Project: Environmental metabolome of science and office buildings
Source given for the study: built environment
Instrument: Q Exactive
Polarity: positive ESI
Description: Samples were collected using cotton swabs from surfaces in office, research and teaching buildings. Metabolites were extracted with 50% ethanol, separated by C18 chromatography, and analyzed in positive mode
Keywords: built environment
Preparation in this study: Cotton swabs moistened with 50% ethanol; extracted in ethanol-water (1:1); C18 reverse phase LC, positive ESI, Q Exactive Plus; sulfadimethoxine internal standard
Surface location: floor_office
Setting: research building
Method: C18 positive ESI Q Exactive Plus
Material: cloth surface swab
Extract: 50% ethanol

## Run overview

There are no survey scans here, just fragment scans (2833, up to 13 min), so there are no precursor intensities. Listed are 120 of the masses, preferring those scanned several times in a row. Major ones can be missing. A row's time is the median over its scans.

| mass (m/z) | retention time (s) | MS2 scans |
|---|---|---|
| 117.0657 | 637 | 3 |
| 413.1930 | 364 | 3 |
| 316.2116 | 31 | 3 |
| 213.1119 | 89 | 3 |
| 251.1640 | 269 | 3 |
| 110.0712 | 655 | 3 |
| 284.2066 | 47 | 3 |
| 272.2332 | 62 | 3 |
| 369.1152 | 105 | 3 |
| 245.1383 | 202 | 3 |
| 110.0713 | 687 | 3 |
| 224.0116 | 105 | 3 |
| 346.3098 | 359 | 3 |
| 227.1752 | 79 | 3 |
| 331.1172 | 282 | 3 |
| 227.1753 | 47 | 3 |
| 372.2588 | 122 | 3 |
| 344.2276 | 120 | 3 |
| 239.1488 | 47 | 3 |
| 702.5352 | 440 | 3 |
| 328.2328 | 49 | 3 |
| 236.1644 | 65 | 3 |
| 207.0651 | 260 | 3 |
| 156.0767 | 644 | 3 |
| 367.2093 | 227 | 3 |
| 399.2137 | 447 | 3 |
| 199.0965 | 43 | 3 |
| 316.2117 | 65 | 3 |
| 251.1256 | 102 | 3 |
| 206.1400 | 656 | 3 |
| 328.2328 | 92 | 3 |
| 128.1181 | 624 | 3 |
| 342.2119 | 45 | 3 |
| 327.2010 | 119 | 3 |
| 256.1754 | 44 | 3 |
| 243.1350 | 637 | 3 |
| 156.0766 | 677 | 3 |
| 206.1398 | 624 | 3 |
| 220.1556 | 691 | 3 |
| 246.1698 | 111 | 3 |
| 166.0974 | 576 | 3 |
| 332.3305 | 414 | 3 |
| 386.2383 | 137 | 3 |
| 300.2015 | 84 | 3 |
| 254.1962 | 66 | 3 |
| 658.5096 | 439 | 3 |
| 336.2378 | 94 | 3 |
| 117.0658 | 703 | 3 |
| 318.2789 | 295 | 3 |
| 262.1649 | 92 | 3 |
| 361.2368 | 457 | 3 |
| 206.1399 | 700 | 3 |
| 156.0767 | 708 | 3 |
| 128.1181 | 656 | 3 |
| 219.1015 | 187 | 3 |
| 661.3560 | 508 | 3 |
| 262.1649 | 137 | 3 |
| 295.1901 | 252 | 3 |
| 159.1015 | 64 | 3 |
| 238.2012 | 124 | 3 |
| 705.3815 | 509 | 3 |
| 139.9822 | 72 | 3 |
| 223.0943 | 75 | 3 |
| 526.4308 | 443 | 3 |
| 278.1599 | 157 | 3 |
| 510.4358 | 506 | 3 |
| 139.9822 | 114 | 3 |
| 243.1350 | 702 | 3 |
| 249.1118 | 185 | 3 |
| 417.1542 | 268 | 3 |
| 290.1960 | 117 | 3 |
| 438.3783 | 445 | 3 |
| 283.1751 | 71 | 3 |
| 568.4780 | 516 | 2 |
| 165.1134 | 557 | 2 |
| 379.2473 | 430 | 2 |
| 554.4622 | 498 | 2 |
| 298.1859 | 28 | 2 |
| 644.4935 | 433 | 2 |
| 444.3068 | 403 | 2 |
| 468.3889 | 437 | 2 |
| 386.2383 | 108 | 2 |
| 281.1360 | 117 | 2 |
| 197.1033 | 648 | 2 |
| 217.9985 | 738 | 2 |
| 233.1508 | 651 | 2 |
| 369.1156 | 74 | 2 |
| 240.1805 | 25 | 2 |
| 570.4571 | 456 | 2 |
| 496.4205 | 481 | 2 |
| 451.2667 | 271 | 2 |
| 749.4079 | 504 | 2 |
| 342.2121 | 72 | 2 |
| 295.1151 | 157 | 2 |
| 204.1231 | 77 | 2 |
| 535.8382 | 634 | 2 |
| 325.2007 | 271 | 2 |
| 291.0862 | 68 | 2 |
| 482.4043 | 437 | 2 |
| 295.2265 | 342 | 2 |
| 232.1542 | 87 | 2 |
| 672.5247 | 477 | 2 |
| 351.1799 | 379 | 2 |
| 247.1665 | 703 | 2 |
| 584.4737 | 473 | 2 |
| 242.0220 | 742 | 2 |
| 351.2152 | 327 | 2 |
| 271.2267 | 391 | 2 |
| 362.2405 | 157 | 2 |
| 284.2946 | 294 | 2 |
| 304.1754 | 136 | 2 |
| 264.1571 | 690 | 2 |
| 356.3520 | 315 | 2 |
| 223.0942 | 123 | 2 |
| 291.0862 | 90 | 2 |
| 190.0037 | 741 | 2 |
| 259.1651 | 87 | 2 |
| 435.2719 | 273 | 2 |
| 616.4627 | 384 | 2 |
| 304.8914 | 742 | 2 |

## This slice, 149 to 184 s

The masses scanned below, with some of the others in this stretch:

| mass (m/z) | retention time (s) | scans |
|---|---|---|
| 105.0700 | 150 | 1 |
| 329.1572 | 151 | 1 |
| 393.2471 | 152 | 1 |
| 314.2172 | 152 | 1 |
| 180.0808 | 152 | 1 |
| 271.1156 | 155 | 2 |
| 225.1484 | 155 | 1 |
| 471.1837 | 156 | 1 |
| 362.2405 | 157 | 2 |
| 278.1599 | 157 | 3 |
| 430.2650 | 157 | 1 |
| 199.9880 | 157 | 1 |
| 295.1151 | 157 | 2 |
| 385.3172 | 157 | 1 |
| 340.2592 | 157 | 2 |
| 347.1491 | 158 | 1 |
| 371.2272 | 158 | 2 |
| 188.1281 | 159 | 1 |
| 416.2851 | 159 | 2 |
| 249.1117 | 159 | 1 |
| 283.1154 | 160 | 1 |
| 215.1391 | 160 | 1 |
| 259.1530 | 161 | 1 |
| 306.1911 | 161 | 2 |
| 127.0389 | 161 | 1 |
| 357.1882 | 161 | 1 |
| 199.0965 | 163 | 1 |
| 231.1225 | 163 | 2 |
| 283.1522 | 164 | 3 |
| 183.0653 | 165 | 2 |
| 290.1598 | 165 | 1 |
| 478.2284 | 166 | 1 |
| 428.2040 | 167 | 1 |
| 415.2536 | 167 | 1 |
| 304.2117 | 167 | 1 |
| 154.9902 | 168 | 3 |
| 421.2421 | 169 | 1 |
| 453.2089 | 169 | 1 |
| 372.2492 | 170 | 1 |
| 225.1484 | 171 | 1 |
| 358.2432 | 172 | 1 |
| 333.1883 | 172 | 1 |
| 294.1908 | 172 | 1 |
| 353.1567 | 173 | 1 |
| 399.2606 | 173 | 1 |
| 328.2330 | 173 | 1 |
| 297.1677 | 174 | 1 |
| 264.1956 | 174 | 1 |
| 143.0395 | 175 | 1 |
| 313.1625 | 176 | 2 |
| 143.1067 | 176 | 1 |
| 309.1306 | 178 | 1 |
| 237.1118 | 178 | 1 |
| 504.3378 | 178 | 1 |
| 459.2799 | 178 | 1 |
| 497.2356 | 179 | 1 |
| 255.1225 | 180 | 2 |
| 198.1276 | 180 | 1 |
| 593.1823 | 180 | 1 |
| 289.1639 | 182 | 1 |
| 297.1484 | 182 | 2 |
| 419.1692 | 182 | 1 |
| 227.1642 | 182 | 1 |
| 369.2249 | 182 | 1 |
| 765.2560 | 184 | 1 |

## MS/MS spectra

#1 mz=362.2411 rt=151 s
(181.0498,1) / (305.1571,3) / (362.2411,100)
Best ion formula, uncertain: C18H33N3NaO3+. Another ion of the same compound would help confirm this.

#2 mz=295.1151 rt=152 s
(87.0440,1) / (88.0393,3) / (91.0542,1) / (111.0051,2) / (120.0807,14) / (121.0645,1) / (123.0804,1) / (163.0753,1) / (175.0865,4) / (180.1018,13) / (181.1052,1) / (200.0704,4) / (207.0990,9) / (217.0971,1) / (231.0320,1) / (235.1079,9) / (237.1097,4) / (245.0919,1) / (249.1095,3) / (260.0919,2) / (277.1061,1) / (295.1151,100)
Neutral losses: CH2O2 to 249.1095. By mass alone: 123.0804 C8H11O+, 121.0645 C8H9O+, 120.0807 C8H10N+, 91.0542 C7H7+, 88.0393 C3H6NO2+, 87.0440 C4H7O2+. Possible markers: 120.0807 (phenylalanine immonium).

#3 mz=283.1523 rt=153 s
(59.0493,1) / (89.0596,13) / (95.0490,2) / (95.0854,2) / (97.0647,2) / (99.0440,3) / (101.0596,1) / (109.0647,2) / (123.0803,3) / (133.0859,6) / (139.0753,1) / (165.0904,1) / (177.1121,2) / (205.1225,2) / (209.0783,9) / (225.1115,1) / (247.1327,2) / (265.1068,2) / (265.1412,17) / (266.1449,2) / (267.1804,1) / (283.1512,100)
Neutral losses: H2O to 265.1412. By mass alone: 133.0859 C6H13O3+, 123.0803 C8H11O+, 109.0647 C7H9O+, 101.0596 C5H9O2+, 99.0440 C5H7O2+, 97.0647 C6H9O+, 95.0854 C7H11+, 95.0490 C6H7O+, 89.0596 C4H9O2+, 59.0493 C3H7O+. Possible markers: 133.0859 (polyethylene glycol unit), 89.0596 (polyethylene glycol unit). Formula candidates: C13H24NaO5+ 0.23.

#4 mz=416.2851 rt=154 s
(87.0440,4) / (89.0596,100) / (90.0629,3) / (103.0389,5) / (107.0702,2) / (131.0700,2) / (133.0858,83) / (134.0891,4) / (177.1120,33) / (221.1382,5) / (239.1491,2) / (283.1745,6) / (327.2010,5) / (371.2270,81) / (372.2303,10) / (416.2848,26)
C18H42NO9+; most likely C18H38O9 as [M+NH4]+. No structure assigned. Estimated probability 0.84. Class: Organooxygen compounds.
Peak formulas, by exact mass: 87.0440: C4H7O2+; 89.0596: C4H9O2+; 103.0389: C4H7O3+; 133.0858: C6H13O3+; 177.1120: C8H17O4+; 221.1382: C10H21O5+; 283.1745: C12H27O7+; 327.2010: C14H31O8+; 371.2270: C16H35O9+; 416.2848: precursor
Candidates for C18H38O9 [M+NH4]+, with the chance of each: 3,6,9,12,15,18,21,24-octaoxahexacosan-1-ol, CCOCCOCCOCCOCCOCCOCCOCCOCCO: 0.41; none of these: 0.59

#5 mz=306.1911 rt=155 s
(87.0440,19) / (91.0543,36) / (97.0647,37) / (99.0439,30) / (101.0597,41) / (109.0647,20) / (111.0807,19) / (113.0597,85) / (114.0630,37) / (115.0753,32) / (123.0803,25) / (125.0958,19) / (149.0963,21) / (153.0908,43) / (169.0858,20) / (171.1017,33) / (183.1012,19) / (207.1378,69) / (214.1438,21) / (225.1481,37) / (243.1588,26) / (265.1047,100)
The ion is C14H28NO6+. A better scan would help confirm this. Estimated probability 0.96.
Peak formulas, by exact mass: 87.0440: C4H7O2+; 91.0543: C7H7+; 97.0647: C6H9O+; 99.0439: C5H7O2+; 101.0597: C5H9O2+; 109.0647: C7H9O+; 111.0807: C7H11O+; 113.0597: C6H9O2+; 115.0753: C6H11O2+; 123.0803: C8H11O+; 125.0958: C8H13O+; 149.0963: C10H13O+; 153.0908: C9H13O2+; 171.1017: C9H15O3+; 207.1378: C13H19O2+; 214.1438: C11H20NO3+; 225.1481: C13H21O3+; 243.1588: C13H23O4+

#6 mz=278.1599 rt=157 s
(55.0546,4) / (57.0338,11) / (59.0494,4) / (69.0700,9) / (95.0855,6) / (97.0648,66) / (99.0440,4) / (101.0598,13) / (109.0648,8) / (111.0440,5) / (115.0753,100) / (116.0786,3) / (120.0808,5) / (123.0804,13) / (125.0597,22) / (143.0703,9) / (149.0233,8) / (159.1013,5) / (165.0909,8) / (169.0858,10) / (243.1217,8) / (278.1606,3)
The ion is C12H24NO6+. Estimated probability 0.99.
Peak formulas, by exact mass: 57.0338: C3H5O+; 69.0700: C5H9+; 95.0855: C7H11+; 97.0648: C6H9O+; 99.0440: C5H7O2+; 101.0598: C5H9O2+; 109.0648: C7H9O+; 111.0440: C6H7O2+; 115.0753: C6H11O2+; 123.0804: C8H11O+; 125.0597: C7H9O2+; 143.0703: C7H11O3+; 149.0233: C8H5O3+; 159.1013: C8H15O3+; 165.0909: C10H13O2+; 169.0858: C9H13O3+; 243.1217: C12H19O5+; 278.1606: precursor

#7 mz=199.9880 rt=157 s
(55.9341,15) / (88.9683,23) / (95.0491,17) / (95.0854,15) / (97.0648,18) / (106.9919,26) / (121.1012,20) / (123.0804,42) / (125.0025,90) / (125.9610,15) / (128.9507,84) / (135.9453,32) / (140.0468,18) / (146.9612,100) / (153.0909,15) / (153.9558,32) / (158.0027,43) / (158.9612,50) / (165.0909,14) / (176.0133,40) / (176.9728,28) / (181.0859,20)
Likely iron adduct ion: FeC5H8N2O3+. Estimated probability 0.95.

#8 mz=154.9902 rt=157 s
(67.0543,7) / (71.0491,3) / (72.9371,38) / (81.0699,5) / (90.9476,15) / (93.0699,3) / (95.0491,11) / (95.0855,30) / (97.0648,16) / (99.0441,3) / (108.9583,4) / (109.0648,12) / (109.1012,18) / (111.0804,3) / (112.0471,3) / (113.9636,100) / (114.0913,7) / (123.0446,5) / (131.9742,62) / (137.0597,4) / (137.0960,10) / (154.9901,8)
Likely iron adduct ion: FeC4H7N2O+. Estimated probability 0.95.

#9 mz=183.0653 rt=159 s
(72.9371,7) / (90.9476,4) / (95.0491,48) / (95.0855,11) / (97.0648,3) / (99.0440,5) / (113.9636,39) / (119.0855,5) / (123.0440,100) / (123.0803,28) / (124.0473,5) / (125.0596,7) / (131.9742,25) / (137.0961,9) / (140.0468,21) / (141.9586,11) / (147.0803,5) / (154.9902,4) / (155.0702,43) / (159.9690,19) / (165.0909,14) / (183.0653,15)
[M+H]+ of C9H10O4; a weak lead is Syringaldehyde, COc1cc(C=O)cc(OC)c1O or something close to it. Estimated probability 0.55.
Peak formulas, by exact mass: 95.0491: C6H7O+; 95.0855: C7H11+; 99.0440: C5H7O2+; 123.0440: C7H7O2+; 125.0596: C7H9O2+; 140.0468: C7H8O3+•; 155.0702: C8H11O3+; 183.0653: precursor
Candidates for C9H10O4 [M+H]+, with the chance of each: Syringaldehyde, COc1cc(C=O)cc(OC)c1O: 0.19; none of these: 0.81

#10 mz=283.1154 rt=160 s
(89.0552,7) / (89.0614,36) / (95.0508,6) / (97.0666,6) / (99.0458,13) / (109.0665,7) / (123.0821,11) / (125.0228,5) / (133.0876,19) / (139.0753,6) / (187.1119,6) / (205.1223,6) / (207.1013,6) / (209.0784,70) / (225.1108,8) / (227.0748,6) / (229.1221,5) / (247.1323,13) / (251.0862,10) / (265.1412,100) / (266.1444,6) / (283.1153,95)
Best ion formula, uncertain: C12H20NaO6+.

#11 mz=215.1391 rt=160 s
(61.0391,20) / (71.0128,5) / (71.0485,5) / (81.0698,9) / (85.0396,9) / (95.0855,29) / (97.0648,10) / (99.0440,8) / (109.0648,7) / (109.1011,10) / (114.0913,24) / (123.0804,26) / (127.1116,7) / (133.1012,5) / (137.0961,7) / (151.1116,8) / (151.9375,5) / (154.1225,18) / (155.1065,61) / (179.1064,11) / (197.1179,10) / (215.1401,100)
C10H19N2O3+; most likely C10H18N2O3 as [M+H]+. No structure assigned. Estimated probability 0.86.
Peak formulas, by exact mass: 71.0128: C3H3O2+; 71.0485: C4H7O+; 81.0698: C6H9+; 85.0396: C3H5N2O+; 95.0855: C7H11+; 97.0648: C6H9O+; 99.0440: C5H7O2+; 109.0648: C7H9O+; 109.1011: C8H13+; 114.0913: C6H12NO+; 123.0804: C8H11O+; 127.1116: C8H15O+; 137.0961: C9H13O+; 154.1225: C9H16NO+; 155.1065: C9H15O2+; 215.1401: precursor

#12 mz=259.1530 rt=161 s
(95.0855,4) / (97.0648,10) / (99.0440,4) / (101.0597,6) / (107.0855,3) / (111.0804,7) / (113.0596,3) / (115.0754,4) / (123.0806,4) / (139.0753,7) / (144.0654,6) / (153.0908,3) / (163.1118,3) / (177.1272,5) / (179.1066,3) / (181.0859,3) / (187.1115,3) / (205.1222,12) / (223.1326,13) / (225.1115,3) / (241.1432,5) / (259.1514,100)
Neutral losses: H2O to 241.1432, 2 H2O to 223.1326, 3 H2O to 205.1222. By mass alone: 123.0806 C8H11O+, 115.0754 C6H11O2+, 113.0596 C6H9O2+, 111.0804 C7H11O+, 107.0855 C8H11+, 101.0597 C5H9O2+, 99.0440 C5H7O2+, 97.0648 C6H9O+, 95.0855 C7H11+.

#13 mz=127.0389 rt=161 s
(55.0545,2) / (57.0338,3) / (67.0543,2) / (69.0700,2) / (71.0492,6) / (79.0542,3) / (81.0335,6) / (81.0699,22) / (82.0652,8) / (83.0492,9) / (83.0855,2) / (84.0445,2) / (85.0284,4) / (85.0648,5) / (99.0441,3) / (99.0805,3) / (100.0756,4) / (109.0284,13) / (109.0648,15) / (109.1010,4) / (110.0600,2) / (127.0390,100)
The ion is C6H7O3+.

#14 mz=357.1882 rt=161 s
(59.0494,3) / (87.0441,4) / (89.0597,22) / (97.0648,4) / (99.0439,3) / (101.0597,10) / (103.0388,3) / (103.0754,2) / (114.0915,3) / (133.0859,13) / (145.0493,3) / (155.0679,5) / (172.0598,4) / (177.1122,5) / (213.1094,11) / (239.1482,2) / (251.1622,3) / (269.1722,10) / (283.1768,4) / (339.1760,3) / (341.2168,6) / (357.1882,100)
Best ion formula, uncertain: C16H30NaO7+. A better scan would help confirm this. Estimated probability 0.73.
Peak formulas, by exact mass: 59.0494: C3H7O+; 87.0441: C4H7O2+; 89.0597: C4H9O2+; 97.0648: C6H9O+; 99.0439: C5H7O2+; 101.0597: C5H9O2+; 103.0388: C4H7O3+; 103.0754: C5H11O2+; 133.0859: C6H13O3+; 145.0493: C6H9O4+; 155.0679: C6H12NaO3+; 177.1122: C8H17O4+; 213.1094: C9H18NaO4+; 239.1482: C10H23O6+; 251.1622: C13H24NaO3+; 269.1722: C13H26NaO4+; 357.1882: precursor

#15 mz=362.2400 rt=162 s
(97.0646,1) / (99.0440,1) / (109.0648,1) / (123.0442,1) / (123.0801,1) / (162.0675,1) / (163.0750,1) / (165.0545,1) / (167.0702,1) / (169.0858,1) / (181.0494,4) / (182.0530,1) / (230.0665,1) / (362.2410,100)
C18H33N3NaO3+; most likely C18H33N3O3 as [M+Na]+. No structure assigned. Another ion of the same compound would help confirm this. Estimated probability 0.75.
Peak formulas, by exact mass: 97.0646: C6H9O+; 99.0440: C5H7O2+; 109.0648: C7H9O+; 123.0442: C7H7O2+; 123.0801: C8H11O+; 162.0675: C10H10O2+•; 163.0750: C10H11O2+; 165.0545: C9H9O3+; 167.0702: C9H11O3+; 169.0858: C9H13O3+; 362.2410: precursor

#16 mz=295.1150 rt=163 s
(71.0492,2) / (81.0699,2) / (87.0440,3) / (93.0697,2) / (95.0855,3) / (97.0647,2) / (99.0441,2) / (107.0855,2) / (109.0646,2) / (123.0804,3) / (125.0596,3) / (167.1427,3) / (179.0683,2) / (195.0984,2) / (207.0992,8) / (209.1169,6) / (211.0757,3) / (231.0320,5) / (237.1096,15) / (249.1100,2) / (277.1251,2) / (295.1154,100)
Neutral losses: CH2O2 to 249.1100. By mass alone: 167.1427 C11H19O+, 125.0596 C7H9O2+, 123.0804 C8H11O+, 109.0646 C7H9O+, 107.0855 C8H11+, 99.0441 C5H7O2+, 97.0647 C6H9O+, 95.0855 C7H11+, 93.0697 C7H9+, 87.0440 C4H7O2+, 81.0699 C6H9+, 71.0492 C4H7O+. Formula candidates: C13H20NaO6+ 0.30; C13H18F3O4+ 0.11.

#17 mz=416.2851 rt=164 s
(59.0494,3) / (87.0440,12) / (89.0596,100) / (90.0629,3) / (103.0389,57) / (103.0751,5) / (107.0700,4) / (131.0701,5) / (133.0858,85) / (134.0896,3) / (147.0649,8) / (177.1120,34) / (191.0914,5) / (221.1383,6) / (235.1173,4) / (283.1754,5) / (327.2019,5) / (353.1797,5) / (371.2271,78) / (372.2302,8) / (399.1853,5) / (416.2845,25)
C18H42NO9+; most likely C18H38O9 as [M+NH4]+. No structure assigned. Estimated probability 0.76.
Peak formulas, by exact mass: 87.0440: C4H7O2+; 89.0596: C4H9O2+; 103.0389: C4H7O3+; 103.0751: C5H11O2+; 131.0701: C6H11O3+; 133.0858: C6H13O3+; 147.0649: C6H11O4+; 177.1120: C8H17O4+; 191.0914: C8H15O5+; 221.1383: C10H21O5+; 283.1754: C12H27O7+; 327.2019: C14H31O8+; 371.2271: C16H35O9+; 416.2845: precursor

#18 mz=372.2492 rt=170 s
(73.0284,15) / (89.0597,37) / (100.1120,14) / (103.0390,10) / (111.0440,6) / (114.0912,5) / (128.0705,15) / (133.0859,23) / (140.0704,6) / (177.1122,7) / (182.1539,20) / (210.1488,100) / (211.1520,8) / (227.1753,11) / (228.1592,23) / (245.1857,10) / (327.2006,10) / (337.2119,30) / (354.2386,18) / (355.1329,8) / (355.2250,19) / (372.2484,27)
C18H34N3O5+; most likely C18H33N3O5 as [M+H]+. No structure assigned. Estimated probability 0.77.
Peak formulas, by exact mass: 73.0284: C3H5O2+; 100.1120: C6H14N+; 103.0390: C4H7O3+; 111.0440: C6H7O2+; 114.0912: C6H12NO+; 128.0705: C6H10NO2+; 140.0704: C7H10NO2+; 182.1539: C11H20NO+; 210.1488: C12H20NO2+; 227.1753: C12H23N2O2+; 228.1592: C12H22NO3+; 245.1857: C12H25N2O3+; 337.2119: C18H29N2O4+; 354.2386: C18H32N3O4+; 372.2484: precursor
Candidates for C18H33N3O5 [M+H]+, with the chance of each: NC(=O)CCCCC(=O)NCCCCCCNC(=O)CCCCC(=O)O (in silico): 0.12; none of these: 0.88

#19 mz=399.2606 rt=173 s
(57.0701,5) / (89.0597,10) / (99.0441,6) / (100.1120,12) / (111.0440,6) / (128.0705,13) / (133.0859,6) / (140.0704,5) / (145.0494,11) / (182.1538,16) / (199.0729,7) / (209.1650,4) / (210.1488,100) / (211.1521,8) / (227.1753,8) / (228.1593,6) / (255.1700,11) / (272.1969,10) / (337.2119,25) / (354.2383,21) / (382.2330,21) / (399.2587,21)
C19H35N4O5+; most likely C19H34N4O5 as [M+H]+. No structure assigned. Estimated probability 0.86. Class: Carboxylic acids and derivatives.
Peak formulas, by exact mass: 57.0701: C4H9+; 99.0441: C5H7O2+; 100.1120: C6H14N+; 111.0440: C6H7O2+; 128.0705: C6H10NO2+; 140.0704: C7H10NO2+; 145.0494: C6H9O4+; 182.1538: C11H20NO+; 210.1488: C12H20NO2+; 227.1753: C12H23N2O2+; 228.1593: C12H22NO3+; 255.1700: C13H23N2O3+; 272.1969: C13H26N3O3+; 337.2119: C18H29N2O4+; 354.2383: C18H32N3O4+; 382.2330: C19H32N3O5+; 399.2587: precursor

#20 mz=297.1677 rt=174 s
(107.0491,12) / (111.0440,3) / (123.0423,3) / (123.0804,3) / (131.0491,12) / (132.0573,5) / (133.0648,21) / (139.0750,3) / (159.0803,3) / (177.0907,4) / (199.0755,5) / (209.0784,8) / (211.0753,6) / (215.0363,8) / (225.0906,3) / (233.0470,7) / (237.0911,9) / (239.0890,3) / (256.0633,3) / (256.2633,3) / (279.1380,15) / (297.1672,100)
Best ion formula, uncertain: C14H26NaO5+. A better scan would help confirm this. Estimated probability 0.68.
Peak formulas, by exact mass: 107.0491: C7H7O+; 111.0440: C6H7O2+; 123.0423: C5H8NaO2+; 123.0804: C8H11O+; 131.0491: C9H7O+; 132.0573: C9H8O+•; 133.0648: C9H9O+; 139.0750: C8H11O2+; 159.0803: C11H11O+; 177.0907: C11H13O2+; 209.0784: C9H14NaO4+; 239.0890: C10H16NaO5+; 297.1672: precursor

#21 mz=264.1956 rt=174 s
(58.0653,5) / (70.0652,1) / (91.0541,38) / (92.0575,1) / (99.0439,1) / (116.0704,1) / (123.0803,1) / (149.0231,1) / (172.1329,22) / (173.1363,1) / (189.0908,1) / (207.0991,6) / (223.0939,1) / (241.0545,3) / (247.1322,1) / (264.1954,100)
C16H26NO2+; most likely C16H26NO2 as [M]+. No structure assigned. Estimated probability 0.86.
Peak formulas, by exact mass: 58.0653: C3H8N+; 91.0541: C7H7+; 172.1329: C9H18NO2+; 264.1954: precursor
Candidates for C16H26NO2 [M]+, with the chance of each: C[N+](C)(CCCCCCC(=O)O)Cc1ccccc1 (in silico): 0.09; CCCCOC(=O)CC[N+](C)(C)Cc1ccccc1 (in silico): 0.06; none of these: 0.85

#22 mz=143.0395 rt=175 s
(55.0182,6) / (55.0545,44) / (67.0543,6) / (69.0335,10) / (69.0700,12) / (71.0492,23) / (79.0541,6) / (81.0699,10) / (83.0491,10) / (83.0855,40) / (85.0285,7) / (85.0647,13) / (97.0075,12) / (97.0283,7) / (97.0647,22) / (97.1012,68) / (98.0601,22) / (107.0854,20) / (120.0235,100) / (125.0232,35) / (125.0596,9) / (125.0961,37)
By mass alone: 98.0601 C5H8NO+, 97.0647 C6H9O+, 83.0491 C5H7O+, 81.0699 C6H9+, 79.0541 C6H7+, 71.0492 C4H7O+, 69.0700 C5H9+, 69.0335 C4H5O+, 67.0543 C5H7+.

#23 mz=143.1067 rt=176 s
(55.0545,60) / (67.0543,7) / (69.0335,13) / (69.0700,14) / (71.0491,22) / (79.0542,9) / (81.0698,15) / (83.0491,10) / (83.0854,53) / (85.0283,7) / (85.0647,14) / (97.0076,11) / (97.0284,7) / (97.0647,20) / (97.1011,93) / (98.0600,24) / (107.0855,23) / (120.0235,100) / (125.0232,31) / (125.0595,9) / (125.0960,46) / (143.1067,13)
The ion is C8H15O2+. Possibly formed in the source. Estimated probability 1.00.
Peak formulas, by exact mass: 55.0545: C4H7+; 67.0543: C5H7+; 69.0335: C4H5O+; 69.0700: C5H9+; 71.0491: C4H7O+; 79.0542: C6H7+; 81.0698: C6H9+; 83.0491: C5H7O+; 83.0854: C6H11+; 85.0283: C4H5O2+; 85.0647: C5H9O+; 97.0647: C6H9O+; 97.1011: C7H13+; 107.0855: C8H11+; 125.0960: C8H13O+; 143.1067: precursor

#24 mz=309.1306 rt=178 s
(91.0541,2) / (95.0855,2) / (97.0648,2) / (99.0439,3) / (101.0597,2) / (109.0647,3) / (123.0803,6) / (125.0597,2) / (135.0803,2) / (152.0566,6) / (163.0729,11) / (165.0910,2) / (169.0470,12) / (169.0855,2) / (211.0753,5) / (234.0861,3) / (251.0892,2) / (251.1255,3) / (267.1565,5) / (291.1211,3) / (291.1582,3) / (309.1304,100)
Best ion formula, uncertain: C14H22NaO6+. Estimated probability 0.89.
Peak formulas, by exact mass: 91.0541: C7H7+; 95.0855: C7H11+; 97.0648: C6H9O+; 99.0439: C5H7O2+; 101.0597: C5H9O2+; 109.0647: C7H9O+; 123.0803: C8H11O+; 125.0597: C7H9O2+; 135.0803: C9H11O+; 163.0729: C8H12NaO2+; 165.0910: C10H13O2+; 169.0470: C6H10NaO4+; 169.0855: C9H13O3+; 234.0861: C11H15NaO4+•; 251.0892: C11H16NaO5+; 251.1255: C12H20NaO4+; 291.1211: C14H20NaO5+; 309.1304: precursor

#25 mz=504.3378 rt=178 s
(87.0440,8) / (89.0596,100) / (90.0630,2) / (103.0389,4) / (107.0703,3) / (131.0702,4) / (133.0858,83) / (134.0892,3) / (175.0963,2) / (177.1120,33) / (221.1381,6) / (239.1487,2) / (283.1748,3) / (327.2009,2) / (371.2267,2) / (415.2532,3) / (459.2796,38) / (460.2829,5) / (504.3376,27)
[M+NH4]+ of C22H46O11; best candidate, uncertain: CCOCCOCCOCCOCCOCCOCCOCCOCCOCCOCCO. Estimated probability 0.64. Class: Organooxygen compounds.
Peak formulas, by exact mass: 87.0440: C4H7O2+; 89.0596: C4H9O2+; 103.0389: C4H7O3+; 133.0858: C6H13O3+; 177.1120: C8H17O4+; 221.1381: C10H21O5+; 459.2796: C20H43O11+; 504.3376: precursor
Candidates for C22H46O11 [M+NH4]+, with the chance of each: CCOCCOCCOCCOCCOCCOCCOCCOCCOCCOCCO: 0.64; OCCOCCOCCOCCOCCCCOCCOCCOCCOCCOCCO: 0.03; none of these: 0.33

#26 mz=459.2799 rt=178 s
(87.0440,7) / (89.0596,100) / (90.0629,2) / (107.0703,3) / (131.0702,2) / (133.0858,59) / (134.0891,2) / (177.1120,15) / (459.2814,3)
C20H42O11, [M+H]+: decaethylene glycol or an isomer (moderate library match). OCCOCCOCCOCCOCCOCCOCCOCCOCCOCCO.
Peak formulas, by exact mass: 87.0440: C4H7O2+; 89.0596: C4H9O2+; 107.0703: C4H11O3+; 131.0702: C6H11O3+; 133.0858: C6H13O3+; 177.1120: C8H17O4+; 459.2814: precursor

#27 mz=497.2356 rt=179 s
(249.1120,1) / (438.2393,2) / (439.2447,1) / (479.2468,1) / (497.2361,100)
Appears at about the same time as scan 26, and the two masses fit one molecule, C20H42O11, as [M+H]+ there and [M+K]+ here. That would make the ion C20H42KO11+.

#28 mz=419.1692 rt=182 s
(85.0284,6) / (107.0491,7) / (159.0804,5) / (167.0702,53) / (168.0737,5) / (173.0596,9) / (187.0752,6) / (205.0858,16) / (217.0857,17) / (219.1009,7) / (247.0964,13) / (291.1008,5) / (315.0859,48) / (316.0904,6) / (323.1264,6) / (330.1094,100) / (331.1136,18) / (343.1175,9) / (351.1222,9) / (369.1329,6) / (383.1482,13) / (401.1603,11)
[M+H]+ of C22H26O8; probably syringaresinol, COc1cc(C2OCC3C(c4cc(OC)c(O)c(OC)c4)OCC23)cc(OC)c1O or a near isomer. Estimated probability 0.80.
Peak formulas, by exact mass: 85.0284: C4H5O2+; 107.0491: C7H7O+; 159.0804: C11H11O+; 167.0702: C9H11O3+; 173.0596: C11H9O2+; 187.0752: C12H11O2+; 205.0858: C12H13O3+; 217.0857: C13H13O3+; 219.1009: C13H15O3+; 247.0964: C14H15O4+; 291.1008: C19H15O3+; 315.0859: C17H15O6+; 323.1264: C20H19O4+; 330.1094: C18H18O6+•; 343.1175: C19H19O6+; 351.1222: C21H19O5+; 369.1329: C21H21O6+; 383.1482: C22H23O6+; 401.1603: C22H25O7+
Candidates for C22H26O8 [M+H]+, with the chance of each: syringaresinol, COc1cc(C2OCC3C(c4cc(OC)c(O)c(OC)c4)OCC23)cc(OC)c1O: 0.43; none of these: 0.57

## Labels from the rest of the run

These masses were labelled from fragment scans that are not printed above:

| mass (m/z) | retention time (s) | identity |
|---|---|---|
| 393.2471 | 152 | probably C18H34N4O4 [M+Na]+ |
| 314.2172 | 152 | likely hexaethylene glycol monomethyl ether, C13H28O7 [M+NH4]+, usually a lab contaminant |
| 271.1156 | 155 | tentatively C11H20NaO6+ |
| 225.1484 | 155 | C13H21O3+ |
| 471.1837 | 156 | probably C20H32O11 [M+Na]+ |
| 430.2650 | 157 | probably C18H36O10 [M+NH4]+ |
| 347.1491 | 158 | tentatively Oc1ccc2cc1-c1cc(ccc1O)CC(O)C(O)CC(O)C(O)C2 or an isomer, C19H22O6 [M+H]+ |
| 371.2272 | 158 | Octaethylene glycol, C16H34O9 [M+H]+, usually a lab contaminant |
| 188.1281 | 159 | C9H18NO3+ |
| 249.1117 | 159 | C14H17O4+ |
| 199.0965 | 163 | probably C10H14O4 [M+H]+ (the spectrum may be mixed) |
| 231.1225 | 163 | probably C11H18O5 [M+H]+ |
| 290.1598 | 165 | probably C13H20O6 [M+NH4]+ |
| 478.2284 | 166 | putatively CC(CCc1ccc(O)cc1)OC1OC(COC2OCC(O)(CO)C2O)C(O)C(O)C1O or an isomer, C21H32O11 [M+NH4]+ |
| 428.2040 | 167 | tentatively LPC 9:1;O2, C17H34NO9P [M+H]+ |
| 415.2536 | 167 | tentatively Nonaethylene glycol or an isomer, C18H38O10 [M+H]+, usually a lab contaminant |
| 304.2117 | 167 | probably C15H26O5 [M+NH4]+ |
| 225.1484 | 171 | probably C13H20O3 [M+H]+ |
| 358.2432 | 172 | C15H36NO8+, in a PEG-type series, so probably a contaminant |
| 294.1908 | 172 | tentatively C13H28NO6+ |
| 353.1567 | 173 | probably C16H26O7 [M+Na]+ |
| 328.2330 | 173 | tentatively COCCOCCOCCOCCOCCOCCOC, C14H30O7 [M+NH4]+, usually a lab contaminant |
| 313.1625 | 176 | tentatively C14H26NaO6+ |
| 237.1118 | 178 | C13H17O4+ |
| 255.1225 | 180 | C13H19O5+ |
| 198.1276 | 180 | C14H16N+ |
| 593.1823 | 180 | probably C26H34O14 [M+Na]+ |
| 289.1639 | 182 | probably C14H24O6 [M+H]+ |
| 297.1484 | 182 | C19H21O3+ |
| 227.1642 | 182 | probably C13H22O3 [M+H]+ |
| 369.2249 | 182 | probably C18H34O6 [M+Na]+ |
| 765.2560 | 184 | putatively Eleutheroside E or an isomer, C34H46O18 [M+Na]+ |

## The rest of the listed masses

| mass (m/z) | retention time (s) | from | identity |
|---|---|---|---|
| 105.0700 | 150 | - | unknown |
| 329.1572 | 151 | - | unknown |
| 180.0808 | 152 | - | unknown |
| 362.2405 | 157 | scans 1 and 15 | probably C18H33N3O3 [M+Na]+ |
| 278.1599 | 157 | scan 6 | C12H24NO6+ |
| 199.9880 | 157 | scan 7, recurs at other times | probably an iron adduct ion (perhaps background, or a peak's tail) |
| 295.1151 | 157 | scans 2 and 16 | unknown |
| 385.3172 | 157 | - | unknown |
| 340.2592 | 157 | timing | probably [M+H]+ of the molecule that gives 362.2405 (C18H33N3O3) |
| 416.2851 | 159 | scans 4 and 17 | probably C18H38O9 [M+NH4]+, in a PEG-type series, so probably a contaminant |
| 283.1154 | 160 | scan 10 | tentatively C12H20NaO6+ |
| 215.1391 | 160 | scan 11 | probably C10H18N2O3 [M+H]+ |
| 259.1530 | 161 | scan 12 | unknown |
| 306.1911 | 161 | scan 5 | probably C14H28NO6+ |
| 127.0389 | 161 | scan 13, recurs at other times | probably C6H7O3+ (perhaps background, or a peak's tail) |
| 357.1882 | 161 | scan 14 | tentatively C16H30NaO7+ |
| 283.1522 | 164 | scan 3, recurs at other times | unknown (perhaps background, or a peak's tail) |
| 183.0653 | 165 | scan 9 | tentatively Syringaldehyde or an isomer, C9H10O4 [M+H]+ |
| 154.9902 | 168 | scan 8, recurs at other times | probably an iron adduct ion (perhaps background, or a peak's tail) |
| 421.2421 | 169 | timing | probably [M+Na]+ of the molecule that gives 399.2606 (C19H34N4O5) |
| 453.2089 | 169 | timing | probably [M+K]+ of the molecule that gives 415.2536 (tentatively Nonaethylene glycol or an isomer), usually a lab contaminant |
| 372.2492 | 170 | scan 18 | probably C18H33N3O5 [M+H]+ |
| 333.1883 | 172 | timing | probably [M+Na]+ of the molecule that gives 328.2330 (tentatively COCCOCCOCCOCCOCCOCCOC), usually a lab contaminant |
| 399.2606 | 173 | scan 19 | probably C19H34N4O5 [M+H]+ |
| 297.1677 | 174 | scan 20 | tentatively C14H26NaO5+ |
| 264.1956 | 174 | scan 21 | probably C16H26NO2 [M]+ |
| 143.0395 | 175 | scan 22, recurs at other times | unknown (perhaps background, or a peak's tail) |
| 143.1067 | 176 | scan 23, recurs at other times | C8H15O2+ (perhaps background, or a peak's tail) |
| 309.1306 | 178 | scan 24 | tentatively C14H22NaO6+ |
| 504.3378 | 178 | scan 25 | tentatively CCOCCOCCOCCOCCOCCOCCOCCOCCOCCOCCO, C22H46O11 [M+NH4]+, usually a lab contaminant |
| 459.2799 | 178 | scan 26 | tentatively decaethylene glycol or an isomer, C20H42O11 [M+H]+, usually a lab contaminant |
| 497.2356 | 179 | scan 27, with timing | probably [M+K]+ of the molecule that gives 459.2799 (tentatively decaethylene glycol or an isomer), usually a lab contaminant |
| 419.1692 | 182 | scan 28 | likely syringaresinol or an isomer, C22H26O8 [M+H]+ |

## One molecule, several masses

- At 157 s, 2 masses probably come from one molecule, C18H33N3O3: 362.2405 [M+Na]+ and 340.2592 [M+H]+.
- At 167 s, 2 masses probably come from one molecule, tentatively Nonaethylene glycol or an isomer (C18H38O10), usually a lab contaminant: 415.2536 [M+H]+ and 453.2089 [M+K]+.
- At 173 s, 2 masses probably come from one molecule, C19H34N4O5: 399.2606 [M+H]+ and 421.2421 [M+Na]+.
- At 173 s, 2 masses probably come from one molecule, tentatively COCCOCCOCCOCCOCCOCCOC (C14H30O7), usually a lab contaminant: 328.2330 [M+NH4]+ and 333.1883 [M+Na]+.
- At 178 s, 2 masses probably come from one molecule, tentatively decaethylene glycol or an isomer (C20H42O11), usually a lab contaminant: 459.2799 [M+H]+ and 497.2356 [M+K]+.